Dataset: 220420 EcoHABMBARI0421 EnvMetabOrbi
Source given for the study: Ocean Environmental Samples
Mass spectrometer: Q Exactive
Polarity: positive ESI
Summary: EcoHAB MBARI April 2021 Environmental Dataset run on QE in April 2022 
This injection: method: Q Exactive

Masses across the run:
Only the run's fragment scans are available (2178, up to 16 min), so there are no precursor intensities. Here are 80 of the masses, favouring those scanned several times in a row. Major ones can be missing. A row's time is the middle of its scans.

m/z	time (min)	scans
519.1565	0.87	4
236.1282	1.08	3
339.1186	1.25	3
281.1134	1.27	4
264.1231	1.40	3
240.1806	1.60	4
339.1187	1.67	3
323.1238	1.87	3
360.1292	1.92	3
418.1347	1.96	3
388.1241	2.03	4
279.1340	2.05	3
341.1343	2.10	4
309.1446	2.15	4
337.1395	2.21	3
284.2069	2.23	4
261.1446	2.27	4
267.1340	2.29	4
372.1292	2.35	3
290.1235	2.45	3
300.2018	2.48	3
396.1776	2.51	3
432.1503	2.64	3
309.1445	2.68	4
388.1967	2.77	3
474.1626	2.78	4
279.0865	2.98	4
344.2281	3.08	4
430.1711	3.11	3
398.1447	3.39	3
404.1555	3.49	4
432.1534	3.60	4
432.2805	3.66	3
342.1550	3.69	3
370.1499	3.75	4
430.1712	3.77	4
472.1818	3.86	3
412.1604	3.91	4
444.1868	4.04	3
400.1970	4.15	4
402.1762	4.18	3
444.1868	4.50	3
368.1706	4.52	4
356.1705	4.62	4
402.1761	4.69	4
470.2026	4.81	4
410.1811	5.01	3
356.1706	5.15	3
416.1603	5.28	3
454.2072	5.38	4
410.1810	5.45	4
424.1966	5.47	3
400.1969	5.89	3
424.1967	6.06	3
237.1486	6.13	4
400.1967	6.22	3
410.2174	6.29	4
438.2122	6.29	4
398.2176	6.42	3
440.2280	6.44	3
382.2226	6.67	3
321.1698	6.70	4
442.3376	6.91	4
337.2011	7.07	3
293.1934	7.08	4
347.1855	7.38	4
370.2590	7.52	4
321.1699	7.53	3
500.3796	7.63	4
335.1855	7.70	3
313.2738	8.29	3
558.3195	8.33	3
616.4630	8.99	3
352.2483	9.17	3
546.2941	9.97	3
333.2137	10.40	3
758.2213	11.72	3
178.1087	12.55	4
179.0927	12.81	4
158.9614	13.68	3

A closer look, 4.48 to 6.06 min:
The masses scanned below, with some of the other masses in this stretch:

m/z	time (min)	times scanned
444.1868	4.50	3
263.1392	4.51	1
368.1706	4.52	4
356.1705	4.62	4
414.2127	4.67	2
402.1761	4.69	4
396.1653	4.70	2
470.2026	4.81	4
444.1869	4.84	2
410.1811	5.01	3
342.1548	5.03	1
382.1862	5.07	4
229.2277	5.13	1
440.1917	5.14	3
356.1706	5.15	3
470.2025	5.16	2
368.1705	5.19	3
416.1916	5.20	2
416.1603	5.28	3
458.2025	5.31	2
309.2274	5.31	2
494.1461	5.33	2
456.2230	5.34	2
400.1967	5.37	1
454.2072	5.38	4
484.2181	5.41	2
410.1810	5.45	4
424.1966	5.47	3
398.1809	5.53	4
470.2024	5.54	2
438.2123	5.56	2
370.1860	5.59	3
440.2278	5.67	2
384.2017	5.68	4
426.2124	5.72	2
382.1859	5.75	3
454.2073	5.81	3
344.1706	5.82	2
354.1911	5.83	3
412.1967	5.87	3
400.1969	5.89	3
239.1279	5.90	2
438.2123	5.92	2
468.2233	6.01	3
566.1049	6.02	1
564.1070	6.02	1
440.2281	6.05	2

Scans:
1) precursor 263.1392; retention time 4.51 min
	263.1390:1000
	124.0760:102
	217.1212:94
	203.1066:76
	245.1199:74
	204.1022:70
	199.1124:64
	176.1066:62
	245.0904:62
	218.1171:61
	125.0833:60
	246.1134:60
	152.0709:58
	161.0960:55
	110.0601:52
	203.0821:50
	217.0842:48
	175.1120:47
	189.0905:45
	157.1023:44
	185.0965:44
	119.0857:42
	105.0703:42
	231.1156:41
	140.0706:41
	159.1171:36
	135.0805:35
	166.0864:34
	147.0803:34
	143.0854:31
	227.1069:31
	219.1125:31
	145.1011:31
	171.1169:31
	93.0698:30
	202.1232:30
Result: Ion formula probably C14H19N2O3+. Confidence 0.66.
Ranked candidates for C14H18N2O3 [M+H]+: Reposal, CCC1(C2=CC3CCC(C2)C3)C(=O)NC(=O)NC1=O, p=0.23; Methohexital, C=CCC1(C(C)C#CCC)C(=O)NC(=O)N(C)C1=O, p=0.05; none of these, p=0.72
Peak formulas, by exact mass: 93.0698 = C7H9+; 105.0703 = C8H9+; 110.0601 = C6H8NO+; 119.0857 = C9H11+; 124.0760 = C7H10NO+; 135.0805 = C9H11O+; 140.0706 = C7H10NO2+; 143.0854 = C11H11+; 145.1011 = C11H13+; 147.0803 = C10H11O+; 152.0709 = C8H10NO2+; 157.1023 = C12H13+; 159.1171 = C12H15+; 161.0960 = C11H13O+; 166.0864 = C9H12NO2+ (C5H7NO lost); 171.1169 = C13H15+ (CH4N2O3 lost); 175.1120 = C12H15O+ (C2H4N2O2 lost); 176.1066 = C11H14NO+ (C3H5NO2 lost); 185.0965 = C13H13O+ (CH6N2O2 lost); 189.0905 = C12H13O2+ (C2H6N2O lost); 202.1232 = C13H16NO+ (CH3NO2 lost); 203.0821 = C11H11N2O2+ (C3H8O lost); 203.1066 = C13H15O2+ (CH4N2O lost); 204.1022 = C12H14NO2+ (C2H5NO lost); 218.1171 = C13H16NO2+ (CH3NO lost); 219.1125 = C12H15N2O2+ (C2H4O lost); 246.1134 = C14H16NO3+ (NH3 lost); 263.1390 = precursor

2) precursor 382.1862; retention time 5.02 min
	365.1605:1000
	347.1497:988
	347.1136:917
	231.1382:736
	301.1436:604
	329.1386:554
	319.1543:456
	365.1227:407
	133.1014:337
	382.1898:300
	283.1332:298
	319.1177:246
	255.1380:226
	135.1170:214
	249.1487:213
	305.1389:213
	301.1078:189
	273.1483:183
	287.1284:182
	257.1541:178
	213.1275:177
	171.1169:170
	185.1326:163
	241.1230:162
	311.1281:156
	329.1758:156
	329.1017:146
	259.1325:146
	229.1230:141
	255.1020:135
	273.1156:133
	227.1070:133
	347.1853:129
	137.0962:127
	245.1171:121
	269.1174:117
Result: Ion C19H28NO7+, likely [M+NH4]+ of C19H24O7; structure open. Confidence 0.98.
Peak formulas, by exact mass: 133.1014 = C10H13+; 135.1170 = C10H15+; 137.0962 = C9H13O+; 171.1169 = C13H15+; 185.1326 = C14H17+; 213.1275 = C15H17O+; 229.1230 = C15H17O2+; 231.1382 = C15H19O2+; 241.1230 = C16H17O2+; 245.1171 = C15H17O3+; 249.1487 = C15H21O3+; 255.1020 = C16H15O3+; 255.1380 = C17H19O2+; 257.1541 = C17H21O2+; 259.1325 = C16H19O3+; 269.1174 = C17H17O3+; 273.1483 = C17H21O3+; 283.1332 = C18H19O3+; 287.1284 = C17H19O4+; 301.1078 = C17H17O5+; 301.1436 = C18H21O4+; 305.1389 = C17H21O5+ (C2H7NO2 lost); 311.1281 = C19H19O4+; 319.1177 = C17H19O6+; 319.1543 = C18H23O5+ (CH5NO2 lost); 329.1386 = C19H21O5+ (2 H2O + NH3 lost); 347.1497 = C19H23O6+ (H2O + NH3 lost); 365.1605 = C19H25O7+ (NH3 lost); 382.1898 = precursor

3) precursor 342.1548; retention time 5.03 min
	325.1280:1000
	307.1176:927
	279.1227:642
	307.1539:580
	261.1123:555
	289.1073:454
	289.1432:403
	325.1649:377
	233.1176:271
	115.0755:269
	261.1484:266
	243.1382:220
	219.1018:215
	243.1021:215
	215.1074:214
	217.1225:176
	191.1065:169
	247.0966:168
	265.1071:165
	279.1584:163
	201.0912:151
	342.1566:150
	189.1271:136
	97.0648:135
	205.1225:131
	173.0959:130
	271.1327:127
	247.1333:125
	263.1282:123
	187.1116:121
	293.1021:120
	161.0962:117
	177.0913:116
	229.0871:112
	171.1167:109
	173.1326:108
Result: Ion C16H24NO7+, likely [M+NH4]+ of C16H20O7; structure open. Confidence 0.96.
Peak formulas, by exact mass: 97.0648 = C6H9O+; 115.0755 = C6H11O2+; 161.0962 = C11H13O+; 171.1167 = C13H15+; 173.0959 = C12H13O+; 173.1326 = C13H17+; 177.0913 = C11H13O2+; 187.1116 = C13H15O+; 189.1271 = C13H17O+; 191.1065 = C12H15O2+; 201.0912 = C13H13O2+; 205.1225 = C13H17O2+; 215.1074 = C14H15O2+; 217.1225 = C14H17O2+; 219.1018 = C13H15O3+; 229.0871 = C14H13O3+; 233.1176 = C14H17O3+; 243.1021 = C15H15O3+; 247.0966 = C14H15O4+; 247.1333 = C15H19O3+ (CH5NO4 lost); 261.1123 = C15H17O4+; 263.1282 = C15H19O4+ (CH5NO3 lost); 265.1071 = C14H17O5+ (C2H7NO2 lost); 279.1227 = C15H19O5+ (CH5NO2 lost); 289.1073 = C16H17O5+ (2 H2O + NH3 lost); 293.1021 = C15H17O6+; 307.1176 = C16H19O6+ (H2O + NH3 lost); 325.1280 = C16H21O7+ (NH3 lost); 342.1566 = precursor

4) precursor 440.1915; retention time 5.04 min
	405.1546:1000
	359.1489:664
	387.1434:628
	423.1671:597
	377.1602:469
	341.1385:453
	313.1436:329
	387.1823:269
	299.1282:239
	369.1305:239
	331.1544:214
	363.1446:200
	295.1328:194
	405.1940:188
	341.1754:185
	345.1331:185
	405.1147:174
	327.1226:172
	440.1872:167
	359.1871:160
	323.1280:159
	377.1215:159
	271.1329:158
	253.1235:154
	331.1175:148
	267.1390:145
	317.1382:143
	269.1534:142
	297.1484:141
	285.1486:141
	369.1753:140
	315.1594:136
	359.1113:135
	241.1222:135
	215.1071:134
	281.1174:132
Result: Ion C21H30NO9+, likely [M+NH4]+ of C21H26O9; structure open. Confidence 0.98.
Peak formulas, by exact mass: 215.1071 = C14H15O2+; 241.1222 = C16H17O2+; 267.1390 = C18H19O2+; 269.1534 = C18H21O2+; 271.1329 = C17H19O3+; 281.1174 = C18H17O3+; 285.1486 = C18H21O3+; 295.1328 = C19H19O3+; 297.1484 = C19H21O3+; 299.1282 = C18H19O4+; 313.1436 = C19H21O4+; 315.1594 = C19H23O4+; 317.1382 = C18H21O5+; 323.1280 = C20H19O4+; 327.1226 = C19H19O5+; 331.1175 = C18H19O6+; 331.1544 = C19H23O5+; 341.1385 = C20H21O5+; 345.1331 = C19H21O6+; 359.1489 = C20H23O6+; 363.1446 = C19H23O7+ (C2H7NO2 lost); 377.1602 = C20H25O7+ (CH5NO2 lost); 387.1434 = C21H23O7+ (2 H2O + NH3 lost); 405.1546 = C21H25O8+ (H2O + NH3 lost); 440.1872 = precursor

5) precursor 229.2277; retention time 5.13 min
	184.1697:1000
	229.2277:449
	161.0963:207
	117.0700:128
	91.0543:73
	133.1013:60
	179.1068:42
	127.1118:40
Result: [M+H]+ of C13H28N2O, probably N-[3-(dimethylamino)propyl]octanamide, CCCCCCCC(=O)NCCCN(C)C. Confidence 0.74.
Ranked candidates for C13H28N2O [M+H]+: N-[3-(dimethylamino)propyl]octanamide, CCCCCCCC(=O)NCCCN(C)C, p=0.74; none of these, p=0.26
Peak formulas, by exact mass: 91.0543 = C7H7+; 127.1118 = C8H15O+; 184.1697 = C11H22NO+ (C2H7N lost); 229.2277 = precursor

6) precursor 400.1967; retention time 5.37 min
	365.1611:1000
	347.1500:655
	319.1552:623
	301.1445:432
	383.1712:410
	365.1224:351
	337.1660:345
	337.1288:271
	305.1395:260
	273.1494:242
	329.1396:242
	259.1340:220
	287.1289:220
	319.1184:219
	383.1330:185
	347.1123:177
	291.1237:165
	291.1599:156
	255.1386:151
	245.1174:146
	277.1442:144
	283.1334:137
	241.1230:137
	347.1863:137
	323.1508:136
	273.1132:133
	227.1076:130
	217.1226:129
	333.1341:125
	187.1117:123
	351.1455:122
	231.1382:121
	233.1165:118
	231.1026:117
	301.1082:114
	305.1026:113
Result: Ion C19H30NO8+, likely [M+NH4]+ of C19H26O8; structure open. Confidence 0.98.
Peak formulas, by exact mass: 187.1117 = C13H15O+; 217.1226 = C14H17O2+; 231.1382 = C15H19O2+; 233.1165 = C14H17O3+; 241.1230 = C16H17O2+; 255.1386 = C17H19O2+; 259.1340 = C16H19O3+; 273.1132 = C16H17O4+; 273.1494 = C17H21O3+; 277.1442 = C16H21O4+; 283.1334 = C18H19O3+; 287.1289 = C17H19O4+; 291.1237 = C16H19O5+; 291.1599 = C17H23O4+; 301.1082 = C17H17O5+; 301.1445 = C18H21O4+; 305.1026 = C16H17O6+; 305.1395 = C17H21O5+; 319.1184 = C17H19O6+; 319.1552 = C18H23O5+; 329.1396 = C19H21O5+; 333.1341 = C18H21O6+; 337.1288 = C17H21O7+; 347.1500 = C19H23O6+ (2 H2O + NH3 lost); 383.1712 = C19H27O8+ (NH3 lost)

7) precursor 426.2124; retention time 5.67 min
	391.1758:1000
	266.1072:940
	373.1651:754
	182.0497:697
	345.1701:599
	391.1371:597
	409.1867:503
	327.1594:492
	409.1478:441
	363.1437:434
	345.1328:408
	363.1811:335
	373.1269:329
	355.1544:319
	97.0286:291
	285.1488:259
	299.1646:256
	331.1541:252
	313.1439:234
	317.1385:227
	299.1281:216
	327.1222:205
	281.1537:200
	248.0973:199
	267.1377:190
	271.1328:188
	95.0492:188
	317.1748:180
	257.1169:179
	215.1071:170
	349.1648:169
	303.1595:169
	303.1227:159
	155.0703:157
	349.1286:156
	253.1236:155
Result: Ion C21H32NO8+, likely [M+NH4]+ of C21H28O8; structure open. Confidence 0.95.
Peak formulas, by exact mass: 95.0492 = C6H7O+; 97.0286 = C5H5O2+; 155.0703 = C8H11O3+; 215.1071 = C14H15O2+; 267.1377 = C18H19O2+; 281.1537 = C19H21O2+; 285.1488 = C18H21O3+; 299.1281 = C18H19O4+; 299.1646 = C19H23O3+; 303.1595 = C18H23O4+; 313.1439 = C19H21O4+; 317.1385 = C18H21O5+; 317.1748 = C19H25O4+; 327.1222 = C19H19O5+; 327.1594 = C20H23O4+; 331.1541 = C19H23O5+; 345.1328 = C19H21O6+; 345.1701 = C20H25O5+; 349.1286 = C18H21O7+; 349.1648 = C19H25O6+ (C2H7NO2 lost); 355.1544 = C21H23O5+; 363.1437 = C19H23O7+; 363.1811 = C20H27O6+ (CH5NO2 lost); 373.1651 = C21H25O6+ (2 H2O + NH3 lost); 391.1758 = C21H27O7+ (H2O + NH3 lost); 409.1867 = C21H29O8+ (NH3 lost)

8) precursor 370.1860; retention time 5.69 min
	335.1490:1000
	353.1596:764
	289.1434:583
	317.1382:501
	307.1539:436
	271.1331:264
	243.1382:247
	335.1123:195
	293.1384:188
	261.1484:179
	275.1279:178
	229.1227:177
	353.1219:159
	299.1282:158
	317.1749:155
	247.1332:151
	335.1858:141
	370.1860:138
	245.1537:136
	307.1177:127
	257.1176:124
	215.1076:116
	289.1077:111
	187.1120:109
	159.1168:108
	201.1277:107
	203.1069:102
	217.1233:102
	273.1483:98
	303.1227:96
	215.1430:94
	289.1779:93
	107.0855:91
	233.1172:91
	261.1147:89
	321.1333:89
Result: Ion C18H28NO7+, likely [M+NH4]+ of C18H24O7; structure open. Confidence 0.98.
Peak formulas, by exact mass: 107.0855 = C8H11+; 159.1168 = C12H15+; 187.1120 = C13H15O+; 201.1277 = C14H17O+; 203.1069 = C13H15O2+; 215.1430 = C15H19O+; 217.1233 = C14H17O2+; 229.1227 = C15H17O2+; 233.1172 = C14H17O3+; 243.1382 = C16H19O2+; 245.1537 = C16H21O2+; 247.1332 = C15H19O3+; 257.1176 = C16H17O3+; 261.1484 = C16H21O3+; 271.1331 = C17H19O3+; 273.1483 = C17H21O3+; 275.1279 = C16H19O4+; 289.1077 = C16H17O5+; 289.1434 = C17H21O4+; 293.1384 = C16H21O5+ (C2H7NO2 lost); 299.1282 = C18H19O4+; 303.1227 = C17H19O5+; 307.1177 = C16H19O6+; 307.1539 = C17H23O5+ (CH5NO2 lost); 317.1382 = C18H21O5+ (2 H2O + NH3 lost); 321.1333 = C17H21O6+; 335.1490 = C18H23O6+ (H2O + NH3 lost); 353.1596 = C18H25O7+ (NH3 lost); 370.1860 = precursor

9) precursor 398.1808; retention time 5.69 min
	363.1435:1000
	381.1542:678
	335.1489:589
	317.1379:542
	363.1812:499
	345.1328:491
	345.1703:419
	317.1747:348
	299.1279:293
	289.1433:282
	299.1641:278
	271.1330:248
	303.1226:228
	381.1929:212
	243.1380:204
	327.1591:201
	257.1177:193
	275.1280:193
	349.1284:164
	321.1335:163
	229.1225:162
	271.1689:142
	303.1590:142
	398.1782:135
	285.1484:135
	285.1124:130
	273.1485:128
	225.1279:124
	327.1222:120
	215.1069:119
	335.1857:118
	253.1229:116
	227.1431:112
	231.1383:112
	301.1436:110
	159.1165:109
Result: Ion C19H28NO8+, likely [M+NH4]+ of C19H24O8; structure open. Confidence 0.98.
Peak formulas, by exact mass: 159.1165 = C12H15+; 215.1069 = C14H15O2+; 225.1279 = C16H17O+; 227.1431 = C16H19O+; 229.1225 = C15H17O2+; 231.1383 = C15H19O2+; 243.1380 = C16H19O2+; 253.1229 = C17H17O2+; 257.1177 = C16H17O3+; 271.1330 = C17H19O3+; 271.1689 = C18H23O2+; 273.1485 = C17H21O3+; 275.1280 = C16H19O4+; 285.1124 = C17H17O4+; 285.1484 = C18H21O3+; 289.1433 = C17H21O4+; 299.1279 = C18H19O4+; 301.1436 = C18H21O4+; 303.1226 = C17H19O5+; 303.1590 = C18H23O4+ (CH5NO4 lost); 317.1379 = C18H21O5+; 321.1335 = C17H21O6+ (C2H7NO2 lost); 327.1222 = C19H19O5+; 335.1489 = C18H23O6+ (CH5NO2 lost); 345.1328 = C19H21O6+ (2 H2O + NH3 lost); 349.1284 = C18H21O7+; 363.1435 = C19H23O7+ (H2O + NH3 lost); 381.1542 = C19H25O8+ (NH3 lost); 398.1782 = precursor

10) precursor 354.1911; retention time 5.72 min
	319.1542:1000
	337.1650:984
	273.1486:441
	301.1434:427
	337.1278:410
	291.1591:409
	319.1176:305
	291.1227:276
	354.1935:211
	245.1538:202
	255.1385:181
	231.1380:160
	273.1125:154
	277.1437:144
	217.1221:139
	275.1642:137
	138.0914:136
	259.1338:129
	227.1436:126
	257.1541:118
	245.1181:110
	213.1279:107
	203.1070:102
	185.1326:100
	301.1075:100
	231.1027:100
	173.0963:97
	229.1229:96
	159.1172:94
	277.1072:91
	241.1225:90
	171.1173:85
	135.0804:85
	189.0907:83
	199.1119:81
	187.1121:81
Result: Ion C18H28NO6+, likely [M+NH4]+ of C18H24O6; structure open. Confidence 0.98.
Peak formulas, by exact mass: 135.0804 = C9H11O+; 159.1172 = C12H15+; 171.1173 = C13H15+; 173.0963 = C12H13O+; 185.1326 = C14H17+; 187.1121 = C13H15O+; 189.0907 = C12H13O2+; 203.1070 = C13H15O2+; 213.1279 = C15H17O+; 217.1221 = C14H17O2+; 227.1436 = C16H19O+; 229.1229 = C15H17O2+; 231.1380 = C15H19O2+; 241.1225 = C16H17O2+; 245.1181 = C15H17O3+; 245.1538 = C16H21O2+; 255.1385 = C17H19O2+; 257.1541 = C17H21O2+; 259.1338 = C16H19O3+; 273.1125 = C16H17O4+; 273.1486 = C17H21O3+; 275.1642 = C17H23O3+ (CH5NO3 lost); 277.1072 = C15H17O5+; 277.1437 = C16H21O4+ (C2H7NO2 lost); 291.1227 = C16H19O5+; 291.1591 = C17H23O4+ (CH5NO2 lost); 301.1434 = C18H21O4+ (2 H2O + NH3 lost); 319.1542 = C18H23O5+ (H2O + NH3 lost); 337.1650 = C18H25O6+ (NH3 lost); 354.1935 = precursor

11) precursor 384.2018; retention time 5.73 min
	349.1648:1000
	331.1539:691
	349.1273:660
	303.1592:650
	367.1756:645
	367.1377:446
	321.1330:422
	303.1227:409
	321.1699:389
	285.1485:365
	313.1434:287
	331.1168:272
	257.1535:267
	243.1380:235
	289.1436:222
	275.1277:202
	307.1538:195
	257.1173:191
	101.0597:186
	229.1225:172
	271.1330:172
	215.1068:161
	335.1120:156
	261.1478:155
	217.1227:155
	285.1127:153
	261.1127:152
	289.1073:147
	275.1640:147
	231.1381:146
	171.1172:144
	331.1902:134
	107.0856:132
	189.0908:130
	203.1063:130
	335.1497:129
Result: Ion C19H30NO7+, likely [M+NH4]+ of C19H26O7; structure open. Confidence 0.97.
Peak formulas, by exact mass: 101.0597 = C5H9O2+; 107.0856 = C8H11+; 171.1172 = C13H15+; 189.0908 = C12H13O2+; 203.1063 = C13H15O2+; 217.1227 = C14H17O2+; 231.1381 = C15H19O2+; 243.1380 = C16H19O2+; 257.1173 = C16H17O3+; 257.1535 = C17H21O2+; 261.1478 = C16H21O3+; 271.1330 = C17H19O3+; 275.1277 = C16H19O4+; 275.1640 = C17H23O3+; 285.1127 = C17H17O4+; 285.1485 = C18H21O3+; 289.1073 = C16H17O5+; 289.1436 = C17H21O4+; 303.1227 = C17H19O5+; 303.1592 = C18H23O4+; 307.1538 = C17H23O5+ (C2H7NO2 lost); 313.1434 = C19H21O4+; 321.1330 = C17H21O6+; 321.1699 = C18H25O5+ (CH5NO2 lost); 331.1539 = C19H23O5+ (2 H2O + NH3 lost); 335.1497 = C18H23O6+; 349.1648 = C19H25O6+ (H2O + NH3 lost); 367.1756 = C19H27O7+ (NH3 lost)

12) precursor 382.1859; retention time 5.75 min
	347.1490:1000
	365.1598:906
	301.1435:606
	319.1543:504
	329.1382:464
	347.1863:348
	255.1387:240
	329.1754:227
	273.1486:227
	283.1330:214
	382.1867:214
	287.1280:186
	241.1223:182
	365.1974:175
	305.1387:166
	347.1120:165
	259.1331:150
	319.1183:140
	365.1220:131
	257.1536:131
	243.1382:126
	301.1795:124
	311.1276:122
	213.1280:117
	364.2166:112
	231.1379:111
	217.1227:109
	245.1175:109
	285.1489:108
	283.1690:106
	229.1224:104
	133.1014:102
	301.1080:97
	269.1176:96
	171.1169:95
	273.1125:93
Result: Ion C19H28NO7+, likely [M+NH4]+ of C19H24O7; structure open. Confidence 0.98.
Peak formulas, by exact mass: 133.1014 = C10H13+; 171.1169 = C13H15+; 213.1280 = C15H17O+; 217.1227 = C14H17O2+; 229.1224 = C15H17O2+; 231.1379 = C15H19O2+; 241.1223 = C16H17O2+; 243.1382 = C16H19O2+; 245.1175 = C15H17O3+; 255.1387 = C17H19O2+; 257.1536 = C17H21O2+; 259.1331 = C16H19O3+; 269.1176 = C17H17O3+; 273.1125 = C16H17O4+; 273.1486 = C17H21O3+; 283.1330 = C18H19O3+; 285.1489 = C18H21O3+; 287.1280 = C17H19O4+; 301.1080 = C17H17O5+; 301.1435 = C18H21O4+; 305.1387 = C17H21O5+ (C2H7NO2 lost); 311.1276 = C19H19O4+; 319.1183 = C17H19O6+; 319.1543 = C18H23O5+ (CH5NO2 lost); 329.1382 = C19H21O5+ (2 H2O + NH3 lost); 347.1490 = C19H23O6+ (H2O + NH3 lost); 365.1598 = C19H25O7+ (NH3 lost); 382.1867 = precursor

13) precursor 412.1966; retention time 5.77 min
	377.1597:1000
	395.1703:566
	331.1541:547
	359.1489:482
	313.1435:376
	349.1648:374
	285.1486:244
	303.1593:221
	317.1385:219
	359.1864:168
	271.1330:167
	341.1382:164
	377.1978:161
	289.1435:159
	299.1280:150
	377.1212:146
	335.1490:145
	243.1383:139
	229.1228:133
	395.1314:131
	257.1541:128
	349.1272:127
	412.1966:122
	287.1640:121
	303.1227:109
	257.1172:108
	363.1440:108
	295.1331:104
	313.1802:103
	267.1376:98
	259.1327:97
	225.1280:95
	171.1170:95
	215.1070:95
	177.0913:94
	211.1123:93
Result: Ion C20H30NO8+, likely [M+NH4]+ of C20H26O8; structure open. Confidence 0.98.
Peak formulas, by exact mass: 171.1170 = C13H15+; 177.0913 = C11H13O2+; 211.1123 = C15H15O+; 215.1070 = C14H15O2+; 225.1280 = C16H17O+; 229.1228 = C15H17O2+; 243.1383 = C16H19O2+; 257.1541 = C17H21O2+; 259.1327 = C16H19O3+; 267.1376 = C18H19O2+; 271.1330 = C17H19O3+; 285.1486 = C18H21O3+; 287.1640 = C18H23O3+; 289.1435 = C17H21O4+; 295.1331 = C19H19O3+; 299.1280 = C18H19O4+; 303.1227 = C17H19O5+; 303.1593 = C18H23O4+; 313.1435 = C19H21O4+; 317.1385 = C18H21O5+; 331.1541 = C19H23O5+; 335.1490 = C18H23O6+ (C2H7NO2 lost); 341.1382 = C20H21O5+; 349.1648 = C19H25O6+ (CH5NO2 lost); 359.1489 = C20H23O6+ (2 H2O + NH3 lost); 363.1440 = C19H23O7+; 377.1597 = C20H25O7+ (H2O + NH3 lost); 395.1703 = C20H27O8+ (NH3 lost); 412.1966 = precursor

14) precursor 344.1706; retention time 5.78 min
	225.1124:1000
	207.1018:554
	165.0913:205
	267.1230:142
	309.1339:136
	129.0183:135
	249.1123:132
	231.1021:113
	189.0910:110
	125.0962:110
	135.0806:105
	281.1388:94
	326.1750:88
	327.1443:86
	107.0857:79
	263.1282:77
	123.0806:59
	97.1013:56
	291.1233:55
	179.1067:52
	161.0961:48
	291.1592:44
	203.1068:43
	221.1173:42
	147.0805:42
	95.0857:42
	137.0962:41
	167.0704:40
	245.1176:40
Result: Ion C16H26NO7+, likely [M+NH4]+ of C16H22O7; structure open. Confidence 0.99.
Peak formulas, by exact mass: 95.0857 = C7H11+; 97.1013 = C7H13+; 107.0857 = C8H11+; 123.0806 = C8H11O+; 125.0962 = C8H13O+; 129.0183 = C5H5O4+; 135.0806 = C9H11O+; 137.0962 = C9H13O+; 147.0805 = C10H11O+; 161.0961 = C11H13O+; 165.0913 = C10H13O2+; 167.0704 = C9H11O3+; 179.1067 = C11H15O2+; 189.0910 = C12H13O2+; 203.1068 = C13H15O2+; 207.1018 = C12H15O3+; 221.1173 = C13H17O3+; 225.1124 = C12H17O4+; 231.1021 = C14H15O3+; 245.1176 = C15H17O3+; 249.1123 = C14H17O4+; 263.1282 = C15H19O4+; 267.1230 = C14H19O5+ (C2H7NO2 lost); 281.1388 = C15H21O5+ (CH5NO2 lost); 291.1233 = C16H19O5+ (2 H2O + NH3 lost); 309.1339 = C16H21O6+ (H2O + NH3 lost); 327.1443 = C16H23O7+ (NH3 lost)

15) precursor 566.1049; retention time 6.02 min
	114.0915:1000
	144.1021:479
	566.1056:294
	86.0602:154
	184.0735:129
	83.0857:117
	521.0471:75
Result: By mass alone: 144.1021 C7H14NO2+, 114.0915 C6H12NO+, 86.0602 C4H8NO+, 83.0857 C6H11+. Formula: undetermined. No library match.

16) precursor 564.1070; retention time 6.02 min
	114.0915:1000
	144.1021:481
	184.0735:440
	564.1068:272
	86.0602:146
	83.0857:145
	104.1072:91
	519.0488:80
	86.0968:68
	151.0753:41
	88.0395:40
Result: By mass alone: 144.1021 C7H14NO2+, 114.0915 C6H12NO+, 104.1072 C5H14NO+, 86.0968 C5H12N+, 86.0602 C4H8NO+, 83.0857 C6H11+. Formula: undetermined. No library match.

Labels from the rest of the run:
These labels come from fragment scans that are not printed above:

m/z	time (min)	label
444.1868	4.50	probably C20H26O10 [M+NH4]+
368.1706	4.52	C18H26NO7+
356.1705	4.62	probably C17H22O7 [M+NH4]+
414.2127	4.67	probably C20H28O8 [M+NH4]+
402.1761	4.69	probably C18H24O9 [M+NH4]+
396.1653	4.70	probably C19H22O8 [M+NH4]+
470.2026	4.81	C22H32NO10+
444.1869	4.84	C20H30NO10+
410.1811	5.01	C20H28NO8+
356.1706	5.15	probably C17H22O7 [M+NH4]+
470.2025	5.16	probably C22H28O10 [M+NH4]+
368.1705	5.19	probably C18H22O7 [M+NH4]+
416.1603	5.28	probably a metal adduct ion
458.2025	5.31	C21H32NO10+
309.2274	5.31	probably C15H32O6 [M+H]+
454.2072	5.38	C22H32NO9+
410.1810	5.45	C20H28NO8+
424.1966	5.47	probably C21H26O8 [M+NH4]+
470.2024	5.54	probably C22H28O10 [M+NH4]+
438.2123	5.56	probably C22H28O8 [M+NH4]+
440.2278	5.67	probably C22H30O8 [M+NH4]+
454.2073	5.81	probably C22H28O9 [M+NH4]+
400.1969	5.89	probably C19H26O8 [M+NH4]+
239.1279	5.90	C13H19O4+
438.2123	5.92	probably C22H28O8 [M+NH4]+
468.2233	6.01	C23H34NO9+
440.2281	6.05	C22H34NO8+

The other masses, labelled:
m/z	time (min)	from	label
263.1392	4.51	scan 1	tentatively C14H19N2O3+
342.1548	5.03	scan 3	probably C16H20O7 [M+NH4]+
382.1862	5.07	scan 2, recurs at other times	probably C19H24O7 [M+NH4]+ (perhaps background, or a peak's tail)
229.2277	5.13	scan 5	likely N-[3-(dimethylamino)propyl]octanamide, C13H28N2O [M+H]+, usually a lab contaminant
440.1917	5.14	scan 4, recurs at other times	probably C21H26O9 [M+NH4]+ (perhaps background, or a peak's tail)
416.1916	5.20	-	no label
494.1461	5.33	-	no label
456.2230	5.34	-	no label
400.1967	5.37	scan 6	probably C19H26O8 [M+NH4]+
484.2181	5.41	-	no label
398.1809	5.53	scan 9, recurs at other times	probably C19H24O8 [M+NH4]+ (perhaps background, or a peak's tail)
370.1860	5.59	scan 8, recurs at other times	probably C18H24O7 [M+NH4]+ (perhaps background, or a peak's tail)
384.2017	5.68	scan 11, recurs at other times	probably C19H26O7 [M+NH4]+ (perhaps background, or a peak's tail)
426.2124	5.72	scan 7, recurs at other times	probably C21H28O8 [M+NH4]+ (perhaps background, or a peak's tail)
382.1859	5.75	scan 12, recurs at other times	probably C19H24O7 [M+NH4]+ (perhaps background, or a peak's tail)
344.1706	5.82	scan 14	probably C16H22O7 [M+NH4]+
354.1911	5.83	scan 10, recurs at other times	probably C18H24O6 [M+NH4]+ (perhaps background, or a peak's tail)
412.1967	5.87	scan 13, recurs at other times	probably C20H26O8 [M+NH4]+ (perhaps background, or a peak's tail)
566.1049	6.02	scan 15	no label
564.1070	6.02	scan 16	no label